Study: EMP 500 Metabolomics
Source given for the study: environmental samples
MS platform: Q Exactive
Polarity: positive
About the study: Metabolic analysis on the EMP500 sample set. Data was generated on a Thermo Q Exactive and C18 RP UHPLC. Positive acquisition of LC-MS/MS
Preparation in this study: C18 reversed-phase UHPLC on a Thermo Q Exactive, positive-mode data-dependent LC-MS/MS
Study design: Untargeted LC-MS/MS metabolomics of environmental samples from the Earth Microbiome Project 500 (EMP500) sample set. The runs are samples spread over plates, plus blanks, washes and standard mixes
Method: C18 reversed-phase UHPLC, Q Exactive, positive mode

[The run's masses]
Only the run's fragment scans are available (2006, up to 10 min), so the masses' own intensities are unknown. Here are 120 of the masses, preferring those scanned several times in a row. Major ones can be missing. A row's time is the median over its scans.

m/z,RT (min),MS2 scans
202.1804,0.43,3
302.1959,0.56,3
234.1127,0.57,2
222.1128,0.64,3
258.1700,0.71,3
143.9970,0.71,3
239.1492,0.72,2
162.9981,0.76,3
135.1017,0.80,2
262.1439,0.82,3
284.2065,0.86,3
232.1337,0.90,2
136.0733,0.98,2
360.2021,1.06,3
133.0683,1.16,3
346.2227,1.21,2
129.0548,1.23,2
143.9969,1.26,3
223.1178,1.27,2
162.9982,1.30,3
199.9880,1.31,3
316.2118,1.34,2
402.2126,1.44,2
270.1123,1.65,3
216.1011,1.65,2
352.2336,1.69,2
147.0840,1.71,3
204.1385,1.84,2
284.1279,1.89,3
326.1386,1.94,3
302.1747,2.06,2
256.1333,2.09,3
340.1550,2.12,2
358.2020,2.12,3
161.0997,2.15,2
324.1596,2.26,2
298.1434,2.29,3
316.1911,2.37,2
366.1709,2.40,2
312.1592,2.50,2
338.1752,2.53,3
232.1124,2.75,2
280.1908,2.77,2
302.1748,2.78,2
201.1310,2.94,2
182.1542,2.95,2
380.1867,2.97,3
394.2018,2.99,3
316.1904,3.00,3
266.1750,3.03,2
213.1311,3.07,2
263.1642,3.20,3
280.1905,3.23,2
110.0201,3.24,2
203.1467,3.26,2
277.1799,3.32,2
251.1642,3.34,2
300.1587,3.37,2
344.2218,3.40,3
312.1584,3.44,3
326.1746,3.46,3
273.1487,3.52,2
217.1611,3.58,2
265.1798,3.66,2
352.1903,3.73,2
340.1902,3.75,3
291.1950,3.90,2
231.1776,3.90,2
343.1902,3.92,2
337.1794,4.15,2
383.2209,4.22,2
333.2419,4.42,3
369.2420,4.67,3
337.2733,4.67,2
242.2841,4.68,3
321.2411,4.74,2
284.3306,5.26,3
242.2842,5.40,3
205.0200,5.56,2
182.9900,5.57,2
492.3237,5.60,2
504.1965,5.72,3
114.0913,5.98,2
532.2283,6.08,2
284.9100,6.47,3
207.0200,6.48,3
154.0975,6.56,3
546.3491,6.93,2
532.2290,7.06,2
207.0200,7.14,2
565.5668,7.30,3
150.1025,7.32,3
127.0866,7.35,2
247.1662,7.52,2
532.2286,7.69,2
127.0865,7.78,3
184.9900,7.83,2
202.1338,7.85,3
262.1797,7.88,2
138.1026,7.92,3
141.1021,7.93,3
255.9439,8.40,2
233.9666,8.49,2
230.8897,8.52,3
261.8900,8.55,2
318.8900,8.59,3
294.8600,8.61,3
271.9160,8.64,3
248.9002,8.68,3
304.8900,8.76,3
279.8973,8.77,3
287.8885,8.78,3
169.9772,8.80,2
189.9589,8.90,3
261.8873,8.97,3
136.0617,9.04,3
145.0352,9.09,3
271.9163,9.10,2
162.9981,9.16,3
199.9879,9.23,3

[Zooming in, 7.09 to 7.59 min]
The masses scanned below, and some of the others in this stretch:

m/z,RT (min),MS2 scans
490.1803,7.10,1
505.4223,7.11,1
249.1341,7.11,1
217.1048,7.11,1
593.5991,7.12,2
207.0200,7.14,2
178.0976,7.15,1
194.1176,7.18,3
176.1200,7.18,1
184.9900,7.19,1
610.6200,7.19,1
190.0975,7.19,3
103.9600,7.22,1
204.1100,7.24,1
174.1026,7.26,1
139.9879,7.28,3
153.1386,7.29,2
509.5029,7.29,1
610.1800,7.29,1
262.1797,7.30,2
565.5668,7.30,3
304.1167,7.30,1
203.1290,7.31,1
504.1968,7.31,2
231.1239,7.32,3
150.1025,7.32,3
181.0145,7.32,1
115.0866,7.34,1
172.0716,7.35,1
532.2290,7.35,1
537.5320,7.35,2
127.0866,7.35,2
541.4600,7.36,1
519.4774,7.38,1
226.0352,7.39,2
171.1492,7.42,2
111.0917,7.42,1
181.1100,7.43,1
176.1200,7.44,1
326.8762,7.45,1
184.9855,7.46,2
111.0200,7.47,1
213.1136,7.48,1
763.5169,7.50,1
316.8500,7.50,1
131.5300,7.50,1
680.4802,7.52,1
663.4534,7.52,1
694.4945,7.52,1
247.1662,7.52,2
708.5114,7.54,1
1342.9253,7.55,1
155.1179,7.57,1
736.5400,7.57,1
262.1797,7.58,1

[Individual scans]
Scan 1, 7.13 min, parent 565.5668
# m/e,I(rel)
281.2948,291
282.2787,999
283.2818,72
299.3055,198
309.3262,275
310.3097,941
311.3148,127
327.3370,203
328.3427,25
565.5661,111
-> Likely N-[2-(hexadecanoylamino)ethyl]octadecanamide, CCCCCCCCCCCCCCCCCC(=O)NCCNC(=O)CCCCCCCCCCCCCCC or a close isomer (C36H72N2O2, [M+H]+). Class: Fatty Acyls.
Annotated peaks:
  281.2948 C18H37N2+
  282.2787 C18H36NO+
  299.3055 C18H39N2O+
  309.3262 C20H41N2+
  310.3097 C20H40NO+
  327.3370 C20H43N2O+
  565.5661 precursor

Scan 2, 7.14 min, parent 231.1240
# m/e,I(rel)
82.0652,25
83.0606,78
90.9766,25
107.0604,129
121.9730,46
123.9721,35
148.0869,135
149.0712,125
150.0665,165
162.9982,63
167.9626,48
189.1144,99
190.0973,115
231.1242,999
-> Ion formula C12H15N4O+; adduct and structure open.
Annotated peaks:
  82.0652 C5H8N+
  83.0606 C4H7N2+
  107.0604 C6H7N2+
  148.0869 C8H10N3+ (C4H5NO lost)
  149.0712 C8H9N2O+ (C4H6N2 lost)
  150.0665 C7H8N3O+ (C5H7N lost)
  189.1144 C10H13N4+ (C2H2O lost)
  190.0973 C10H12N3O+ (C2H3N lost)
  231.1242 precursor

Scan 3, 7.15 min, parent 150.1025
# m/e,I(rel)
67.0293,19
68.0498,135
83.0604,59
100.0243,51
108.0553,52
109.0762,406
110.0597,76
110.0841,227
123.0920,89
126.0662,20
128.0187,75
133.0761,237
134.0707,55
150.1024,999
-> Ion formula C8H12N3+; adduct and structure open.
Annotated peaks:
  67.0293 C3H3N2+ (C5H9N lost)
  68.0498 C4H6N+ (C4H6N2 lost)
  83.0604 C4H7N2+ (C4H5N lost)
  108.0553 C5H6N3+ (C3H6 lost)
  109.0762 C6H9N2+ (C2H3N lost)
  123.0920 C7H11N2+ (HCN lost)
  133.0761 C8H9N2+ (NH3 lost)
  134.0707 C7H8N3+ (CH4 lost)
  150.1024 precursor

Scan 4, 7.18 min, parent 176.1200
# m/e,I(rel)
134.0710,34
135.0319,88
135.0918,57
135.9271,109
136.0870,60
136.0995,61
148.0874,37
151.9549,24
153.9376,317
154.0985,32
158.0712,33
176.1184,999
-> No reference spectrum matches. No formula scored well. Low-mass fragments fit 135.0918 C8H11N2+.

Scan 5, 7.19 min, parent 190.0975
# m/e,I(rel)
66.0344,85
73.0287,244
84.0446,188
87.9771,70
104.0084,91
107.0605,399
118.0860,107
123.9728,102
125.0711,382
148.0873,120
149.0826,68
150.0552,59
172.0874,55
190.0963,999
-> Ion C10H12N3O+, likely [M+H]+ of C10H11N3O; structure open.
Structure candidates for C10H11N3O [M+H]+, most likely first:
  Cc1cc(C)n2c(=O)cc(C)nc2n1 (in silico): 0.12
  something else: 0.88
Annotated peaks:
  66.0344 C4H4N+
  84.0446 C4H6NO+
  107.0605 C6H7N2+ (C4H5NO lost)
  125.0711 C6H9N2O+ (C4H3N lost)
  148.0873 C8H10N3+ (C2H2O lost)
  172.0874 C10H10N3+ (H2O lost)
  190.0963 precursor

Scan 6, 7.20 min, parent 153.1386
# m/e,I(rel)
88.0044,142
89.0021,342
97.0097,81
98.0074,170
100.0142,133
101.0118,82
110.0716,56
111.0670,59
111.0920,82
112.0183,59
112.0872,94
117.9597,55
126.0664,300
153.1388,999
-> Best ion formula, uncertain: C9H17N2+. This scan alone may not settle the call.

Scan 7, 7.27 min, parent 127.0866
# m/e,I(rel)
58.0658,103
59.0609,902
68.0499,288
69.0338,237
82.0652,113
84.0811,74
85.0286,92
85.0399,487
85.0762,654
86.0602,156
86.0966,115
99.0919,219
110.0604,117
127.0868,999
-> Ion formula C6H11N2O+; adduct and structure open.
Annotated peaks:
  58.0658 C3H8N+ (C3H3NO lost)
  59.0609 C2H7N2+ (C4H4O lost)
  68.0499 C4H6N+ (C2H5NO lost)
  69.0338 C4H5O+ (C2H6N2 lost)
  82.0652 C5H8N+ (CH3NO lost)
  84.0811 C5H10N+ (HNCO lost)
  85.0399 C3H5N2O+ (C3H6 lost)
  85.0762 C4H9N2+ (C2H2O lost)
  86.0602 C4H8NO+ (C2H3N lost)
  99.0919 C5H11N2+ (CO lost)
  110.0604 C6H8NO+ (NH3 lost)
  127.0868 precursor

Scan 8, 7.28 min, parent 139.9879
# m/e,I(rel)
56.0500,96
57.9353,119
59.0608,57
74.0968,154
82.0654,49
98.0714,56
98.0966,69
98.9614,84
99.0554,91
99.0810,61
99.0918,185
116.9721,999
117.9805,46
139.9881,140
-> Probably not a sample metabolite as such: nickel adduct ion, NiC4H6N2+.

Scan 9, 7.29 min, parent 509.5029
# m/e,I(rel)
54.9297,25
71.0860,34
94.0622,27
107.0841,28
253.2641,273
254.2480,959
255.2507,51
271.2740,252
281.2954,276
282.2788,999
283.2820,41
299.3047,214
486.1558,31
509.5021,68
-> Ion C32H65N2O2+, likely [M+H]+ of C32H64N2O2; structure open. Class: Fatty Acyls.
Structure candidates for C32H64N2O2 [M+H]+, most likely first:
  N-[2-(tetradecanoylamino)ethyl]hexadecanamide, CCCCCCCCCCCCCCCC(=O)NCCNC(=O)CCCCCCCCCCCCC: 0.50
  something else: 0.50
Annotated peaks:
  253.2641 C16H33N2+
  254.2480 C16H32NO+
  271.2740 C16H35N2O+
  281.2954 C18H37N2+
  282.2788 C18H36NO+
  299.3047 C18H39N2O+
  509.5021 precursor

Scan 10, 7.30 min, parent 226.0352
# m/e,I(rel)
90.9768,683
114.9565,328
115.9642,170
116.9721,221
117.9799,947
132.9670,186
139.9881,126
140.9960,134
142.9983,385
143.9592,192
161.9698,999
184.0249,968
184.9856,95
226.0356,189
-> Reads as inorganic or metal-containing ion.

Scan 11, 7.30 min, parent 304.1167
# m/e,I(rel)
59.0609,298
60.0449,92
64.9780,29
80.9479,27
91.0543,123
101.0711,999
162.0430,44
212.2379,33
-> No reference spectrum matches. No formula scored well. Low-mass fragments fit 101.0711 C4H9N2O+, 91.0543 C7H7+, 60.0449 C2H6NO+, 59.0609 C2H7N2+.

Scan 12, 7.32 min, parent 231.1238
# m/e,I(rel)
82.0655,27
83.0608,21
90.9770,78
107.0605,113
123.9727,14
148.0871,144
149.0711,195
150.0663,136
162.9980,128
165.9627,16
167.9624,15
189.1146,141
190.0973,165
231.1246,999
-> Ion formula C12H15N4O+; adduct and structure open.
Annotated peaks:
  82.0655 C5H8N+
  83.0608 C4H7N2+
  107.0605 C6H7N2+
  148.0871 C8H10N3+ (C4H5NO lost)
  149.0711 C8H9N2O+ (C4H6N2 lost)
  150.0663 C7H8N3O+ (C5H7N lost)
  189.1146 C10H13N4+ (C2H2O lost)
  190.0973 C10H12N3O+ (C2H3N lost)
  231.1246 precursor

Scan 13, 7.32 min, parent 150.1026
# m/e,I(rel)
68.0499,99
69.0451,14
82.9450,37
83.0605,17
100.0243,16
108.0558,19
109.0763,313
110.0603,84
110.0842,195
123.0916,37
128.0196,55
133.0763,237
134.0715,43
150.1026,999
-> Ion formula C8H12N3+; adduct and structure open.
Annotated peaks:
  68.0499 C4H6N+ (C4H6N2 lost)
  69.0451 C3H5N2+ (C5H7N lost)
  83.0605 C4H7N2+ (C4H5N lost)
  108.0558 C5H6N3+ (C3H6 lost)
  109.0763 C6H9N2+ (C2H3N lost)
  123.0916 C7H11N2+ (HCN lost)
  133.0763 C8H9N2+ (NH3 lost)
  134.0715 C7H8N3+ (CH4 lost)
  150.1026 precursor

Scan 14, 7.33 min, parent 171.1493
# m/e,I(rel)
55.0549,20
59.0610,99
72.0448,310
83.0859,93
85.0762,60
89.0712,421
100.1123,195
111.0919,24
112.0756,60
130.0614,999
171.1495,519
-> Ion C9H19N2O+, likely [M+H]+ of C9H18N2O; structure open.

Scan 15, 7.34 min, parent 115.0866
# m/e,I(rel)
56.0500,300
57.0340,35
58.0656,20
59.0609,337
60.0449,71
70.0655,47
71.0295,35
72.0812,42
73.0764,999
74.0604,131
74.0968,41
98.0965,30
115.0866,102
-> Ion C5H11N2O+, likely [M+H]+ of C5H10N2O; structure open.
Structure candidates for C5H10N2O [M+H]+, most likely first:
  N-(1-aminopropylidene)acetamide, CCC(N)=NC(C)=O: 0.11
  N-ethanimidoyl-N-methylacetamide, CC(=N)N(C)C(C)=O: 0.05
  something else: 0.84
Annotated peaks:
  56.0500 C3H6N+ (C2H5NO lost)
  59.0609 C2H7N2+ (C3H4O lost)
  60.0449 C2H6NO+ (C3H5N lost)
  70.0655 C4H8N+ (CH3NO lost)
  72.0812 C4H10N+ (HNCO lost)
  73.0764 C3H9N2+ (C2H2O lost)
  74.0604 C3H8NO+ (C2H3N lost)
  115.0866 precursor

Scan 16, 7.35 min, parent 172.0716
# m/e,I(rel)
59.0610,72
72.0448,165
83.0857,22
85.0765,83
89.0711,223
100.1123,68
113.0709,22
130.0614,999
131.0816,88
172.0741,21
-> Ion C6H10N3O3+, likely [M+H]+ of C6H9N3O3; structure open.
Structure candidates for C6H9N3O3 [M+H]+, most likely first:
  CC(=O)NC1CNC(=O)NC1=O (in silico): 0.09
  N-(4-methyl-2,5-dioxoimidazolidin-4-yl)acetamide, CC(=O)NC1(C)NC(=O)NC1=O: 0.08
  N-[(2,5-dioxoimidazolidin-4-yl)methyl]acetamide, CC(=O)NCC1NC(=O)NC1=O: 0.07
  N-(3-methyl-2,5-dioxoimidazolidin-4-yl)acetamide, CC(=O)NC1C(=O)NC(=O)N1C: 0.05
  something else: 0.71
Annotated peaks:
  59.0610 C2H7N2+
  72.0448 C3H6NO+
  85.0765 C4H9N2+ (C2HNO3 lost)
  89.0711 C3H9N2O+ (C3HNO2 lost)
  130.0614 C4H8N3O2+ (C2H2O lost)

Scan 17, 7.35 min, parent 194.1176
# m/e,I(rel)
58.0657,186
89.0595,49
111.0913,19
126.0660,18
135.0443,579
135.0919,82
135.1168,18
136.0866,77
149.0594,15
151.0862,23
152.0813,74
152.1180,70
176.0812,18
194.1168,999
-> Ion formula C11H16NO2+; adduct and structure open.
Structure candidates for C11H16NO2 [M]+, most likely first:
  (4-carboxyphenyl)methyl-trimethylazanium, C[N+](C)(C)Cc1ccc(C(=O)O)cc1: 0.41
  something else: 0.59
Annotated peaks:
  58.0657 C3H8N+
  135.0443 C8H7O2+ (C3H9N lost)
  194.1168 precursor

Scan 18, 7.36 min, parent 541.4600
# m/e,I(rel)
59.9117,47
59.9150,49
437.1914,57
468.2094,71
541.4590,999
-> Best ion formula, uncertain: C34H62NaO3+. Another ion of the same compound would help confirm this.

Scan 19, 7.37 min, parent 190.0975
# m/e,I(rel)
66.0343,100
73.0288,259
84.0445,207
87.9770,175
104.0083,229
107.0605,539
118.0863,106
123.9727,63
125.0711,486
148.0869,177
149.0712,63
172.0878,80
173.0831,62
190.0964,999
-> Best ion formula, uncertain: C10H12N3O+.
Structure candidates for C10H11N3O [M+H]+, most likely first:
  Cc1cc(C)n2c(=O)cc(C)nc2n1 (in silico): 0.11
  something else: 0.89
Annotated peaks:
  66.0343 C4H4N+
  84.0445 C4H6NO+
  107.0605 C6H7N2+ (C4H5NO lost)
  125.0711 C6H9N2O+ (C4H3N lost)
  148.0869 C8H10N3+ (C2H2O lost)
  149.0712 C8H9N2O+ (C2H3N lost)
  172.0878 C10H10N3+ (H2O lost)
  190.0964 precursor

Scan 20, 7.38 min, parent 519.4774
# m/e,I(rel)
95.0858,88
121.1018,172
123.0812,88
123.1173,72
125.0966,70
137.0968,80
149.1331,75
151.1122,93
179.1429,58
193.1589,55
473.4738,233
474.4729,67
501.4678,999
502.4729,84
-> Ion C34H63O3+, likely [M+H]+ of C34H62O3; structure open.
Annotated peaks:
  95.0858 C7H11+
  121.1018 C9H13+
  123.0812 C8H11O+
  123.1173 C9H15+
  125.0966 C8H13O+
  137.0968 C9H13O+
  149.1331 C11H17+
  151.1122 C10H15O+
  179.1429 C12H19O+
  193.1589 C13H21O+
  473.4738 C33H61O+ (CH2O2 lost)
  501.4678 C34H61O2+ (H2O lost)

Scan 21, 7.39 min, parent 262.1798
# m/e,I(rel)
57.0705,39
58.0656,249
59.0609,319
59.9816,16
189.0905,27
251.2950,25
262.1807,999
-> Best ion formula, uncertain: C16H24NO2+. This scan alone may not settle the call.

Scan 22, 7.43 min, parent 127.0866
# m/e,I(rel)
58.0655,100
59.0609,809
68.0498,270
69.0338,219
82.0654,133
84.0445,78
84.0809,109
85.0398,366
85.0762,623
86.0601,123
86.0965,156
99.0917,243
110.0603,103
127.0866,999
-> Ion C6H11N2O+, likely [M+H]+ of C6H10N2O; structure open.
Structure candidates for C6H10N2O [M+H]+, most likely first:
  2,4-dimethyl-4,5-dihydro-1H-pyrimidin-6-one, CC1=NC(C)CC(=O)N1: 0.45
  2-methyl-1,4,5,6-tetrahydro-1,3-diazepin-7-one, CC1=NCCCC(=O)N1: 0.06
  something else: 0.49
Annotated peaks:
  58.0655 C3H8N+ (C3H3NO lost)
  59.0609 C2H7N2+ (C4H4O lost)
  68.0498 C4H6N+ (C2H5NO lost)
  69.0338 C4H5O+ (C2H6N2 lost)
  82.0654 C5H8N+ (CH3NO lost)
  84.0445 C4H6NO+ (C2H5N lost)
  84.0809 C5H10N+ (HNCO lost)
  85.0398 C3H5N2O+ (C3H6 lost)
  85.0762 C4H9N2+ (C2H2O lost)
  86.0601 C4H8NO+ (C2H3N lost)
  99.0917 C5H11N2+ (CO lost)
  110.0603 C6H8NO+ (NH3 lost)
  127.0866 precursor

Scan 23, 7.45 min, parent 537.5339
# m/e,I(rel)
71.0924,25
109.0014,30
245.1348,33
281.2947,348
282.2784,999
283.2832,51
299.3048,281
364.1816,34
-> Tentatively N-[2-(hexadecanoylamino)ethyl]hexadecanamide, CCCCCCCCCCCCCCCC(=O)NCCNC(=O)CCCCCCCCCCCCCCC or a related isomer (C34H68N2O2, [M+H]+). Class: Fatty Acyls.
Annotated peaks:
  281.2947 C18H37N2+
  282.2784 C18H36NO+
  299.3048 C18H39N2O+

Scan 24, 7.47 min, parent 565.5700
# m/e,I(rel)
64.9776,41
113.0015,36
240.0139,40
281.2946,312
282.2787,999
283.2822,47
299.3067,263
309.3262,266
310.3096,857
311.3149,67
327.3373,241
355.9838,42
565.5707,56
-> Likely N-[2-(hexadecanoylamino)ethyl]octadecanamide, CCCCCCCCCCCCCCCCCC(=O)NCCNC(=O)CCCCCCCCCCCCCCC or a close isomer (C36H72N2O2, [M+H]+). Class: Fatty Acyls.
Annotated peaks:
  281.2946 C18H37N2+
  282.2787 C18H36NO+
  299.3067 C18H39N2O+
  309.3262 C20H41N2+
  310.3096 C20H40NO+
  327.3373 C20H43N2O+
  565.5707 precursor

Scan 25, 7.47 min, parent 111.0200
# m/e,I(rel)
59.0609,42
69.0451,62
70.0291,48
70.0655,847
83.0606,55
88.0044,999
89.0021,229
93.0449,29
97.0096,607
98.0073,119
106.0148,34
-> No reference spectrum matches. No formula scored well.

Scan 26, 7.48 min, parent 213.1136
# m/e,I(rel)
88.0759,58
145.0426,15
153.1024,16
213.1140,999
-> Best ion formula, uncertain: C12H13N4+. Another ion of the same compound would help confirm this.

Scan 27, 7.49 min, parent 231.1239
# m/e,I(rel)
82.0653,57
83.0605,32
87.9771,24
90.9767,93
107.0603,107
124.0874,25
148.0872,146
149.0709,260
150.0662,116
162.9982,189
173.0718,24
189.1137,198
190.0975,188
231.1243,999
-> Ion formula C12H15N4O+; adduct and structure open. This scan alone may not settle the call.
Annotated peaks:
  82.0653 C5H8N+
  83.0605 C4H7N2+
  107.0603 C6H7N2+
  124.0874 C6H10N3+
  148.0872 C8H10N3+ (C4H5NO lost)
  149.0709 C8H9N2O+ (C4H6N2 lost)
  150.0662 C7H8N3O+ (C5H7N lost)
  173.0718 C10H9N2O+ (C2H6N2 lost)
  189.1137 C10H13N4+ (C2H2O lost)
  190.0975 C10H12N3O+ (C2H3N lost)
  231.1243 precursor

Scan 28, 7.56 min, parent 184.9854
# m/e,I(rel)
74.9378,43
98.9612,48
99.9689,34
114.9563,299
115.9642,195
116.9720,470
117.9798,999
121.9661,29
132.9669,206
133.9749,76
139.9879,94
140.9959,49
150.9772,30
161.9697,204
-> Reads as inorganic or metal-containing ion.

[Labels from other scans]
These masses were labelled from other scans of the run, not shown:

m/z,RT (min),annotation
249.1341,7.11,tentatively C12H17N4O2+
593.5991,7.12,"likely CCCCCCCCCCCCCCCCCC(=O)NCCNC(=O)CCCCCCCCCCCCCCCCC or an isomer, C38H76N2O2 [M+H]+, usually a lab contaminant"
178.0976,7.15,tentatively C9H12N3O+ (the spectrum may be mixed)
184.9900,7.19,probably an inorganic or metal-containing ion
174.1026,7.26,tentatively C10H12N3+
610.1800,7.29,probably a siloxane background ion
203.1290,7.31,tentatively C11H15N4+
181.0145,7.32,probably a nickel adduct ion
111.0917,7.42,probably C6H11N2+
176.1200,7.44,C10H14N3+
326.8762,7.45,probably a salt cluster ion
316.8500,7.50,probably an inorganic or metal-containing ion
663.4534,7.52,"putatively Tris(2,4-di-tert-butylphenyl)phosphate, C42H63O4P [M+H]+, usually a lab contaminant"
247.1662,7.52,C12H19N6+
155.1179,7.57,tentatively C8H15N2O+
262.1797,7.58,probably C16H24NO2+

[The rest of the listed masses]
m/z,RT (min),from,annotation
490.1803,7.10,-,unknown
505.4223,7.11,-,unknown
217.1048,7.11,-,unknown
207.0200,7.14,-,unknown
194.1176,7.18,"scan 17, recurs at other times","C11H16NO2+ (perhaps background, or a peak's tail)"
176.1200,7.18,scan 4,unknown
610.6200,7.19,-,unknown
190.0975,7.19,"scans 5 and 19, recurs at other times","probably C10H11N3O [M+H]+ (perhaps background, or a peak's tail)"
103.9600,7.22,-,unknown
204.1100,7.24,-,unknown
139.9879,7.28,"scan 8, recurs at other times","probably a nickel adduct ion (perhaps background, or a peak's tail)"
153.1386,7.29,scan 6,tentatively C9H17N2+
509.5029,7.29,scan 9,probably C32H64N2O2 [M+H]+
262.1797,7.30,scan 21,tentatively C16H24NO2+
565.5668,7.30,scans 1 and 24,"likely N-[2-(hexadecanoylamino)ethyl]octadecanamide or an isomer, C36H72N2O2 [M+H]+, usually a lab contaminant"
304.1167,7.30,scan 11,unknown
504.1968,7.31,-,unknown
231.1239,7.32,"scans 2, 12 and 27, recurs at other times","C12H15N4O+ (perhaps background, or a peak's tail)"
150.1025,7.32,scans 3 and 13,C8H12N3+
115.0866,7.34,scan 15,probably C5H10N2O [M+H]+
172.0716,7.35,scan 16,probably C6H9N3O3 [M+H]+
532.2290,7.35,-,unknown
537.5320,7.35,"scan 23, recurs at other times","tentatively N-[2-(hexadecanoylamino)ethyl]hexadecanamide or an isomer, C34H68N2O2 [M+H]+, usually a lab contaminant (perhaps background, or a peak's tail)"
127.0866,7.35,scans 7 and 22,probably C6H10N2O [M+H]+
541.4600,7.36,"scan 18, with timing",probably [M+Na]+ of the molecule that gives 519.4774 (C34H62O3)
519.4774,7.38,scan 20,probably C34H62O3 [M+H]+
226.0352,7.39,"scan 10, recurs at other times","probably an inorganic or metal-containing ion (perhaps background, or a peak's tail)"
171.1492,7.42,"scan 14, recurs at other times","probably C9H18N2O [M+H]+ (perhaps background, or a peak's tail)"
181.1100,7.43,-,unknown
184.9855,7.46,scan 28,probably an inorganic or metal-containing ion
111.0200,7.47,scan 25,unknown
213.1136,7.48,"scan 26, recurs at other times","tentatively C12H13N4+ (perhaps background, or a peak's tail)"
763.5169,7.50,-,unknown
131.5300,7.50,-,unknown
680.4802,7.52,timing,"probably [M+NH4]+ of the molecule that gives 663.4534 (putatively Tris(2,4-di-tert-butylphenyl)phosphate), usually a lab contaminant"
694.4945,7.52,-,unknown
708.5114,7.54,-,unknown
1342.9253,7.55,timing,"probably [2M+NH4]+ of the molecule that gives 663.4534 (putatively Tris(2,4-di-tert-butylphenyl)phosphate), usually a lab contaminant"
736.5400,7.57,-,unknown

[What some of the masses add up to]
- At 7.38 min, 2 masses probably come from one molecule, C34H62O3: 519.4774 [M+H]+ and 541.4600 [M+Na]+.
- At 7.52 min, 3 masses probably come from one molecule, putatively Tris(2,4-di-tert-butylphenyl)phosphate (C42H63O4P), usually a lab contaminant: 663.4534 [M+H]+, 680.4802 [M+NH4]+ and 1342.9253 [2M+NH4]+.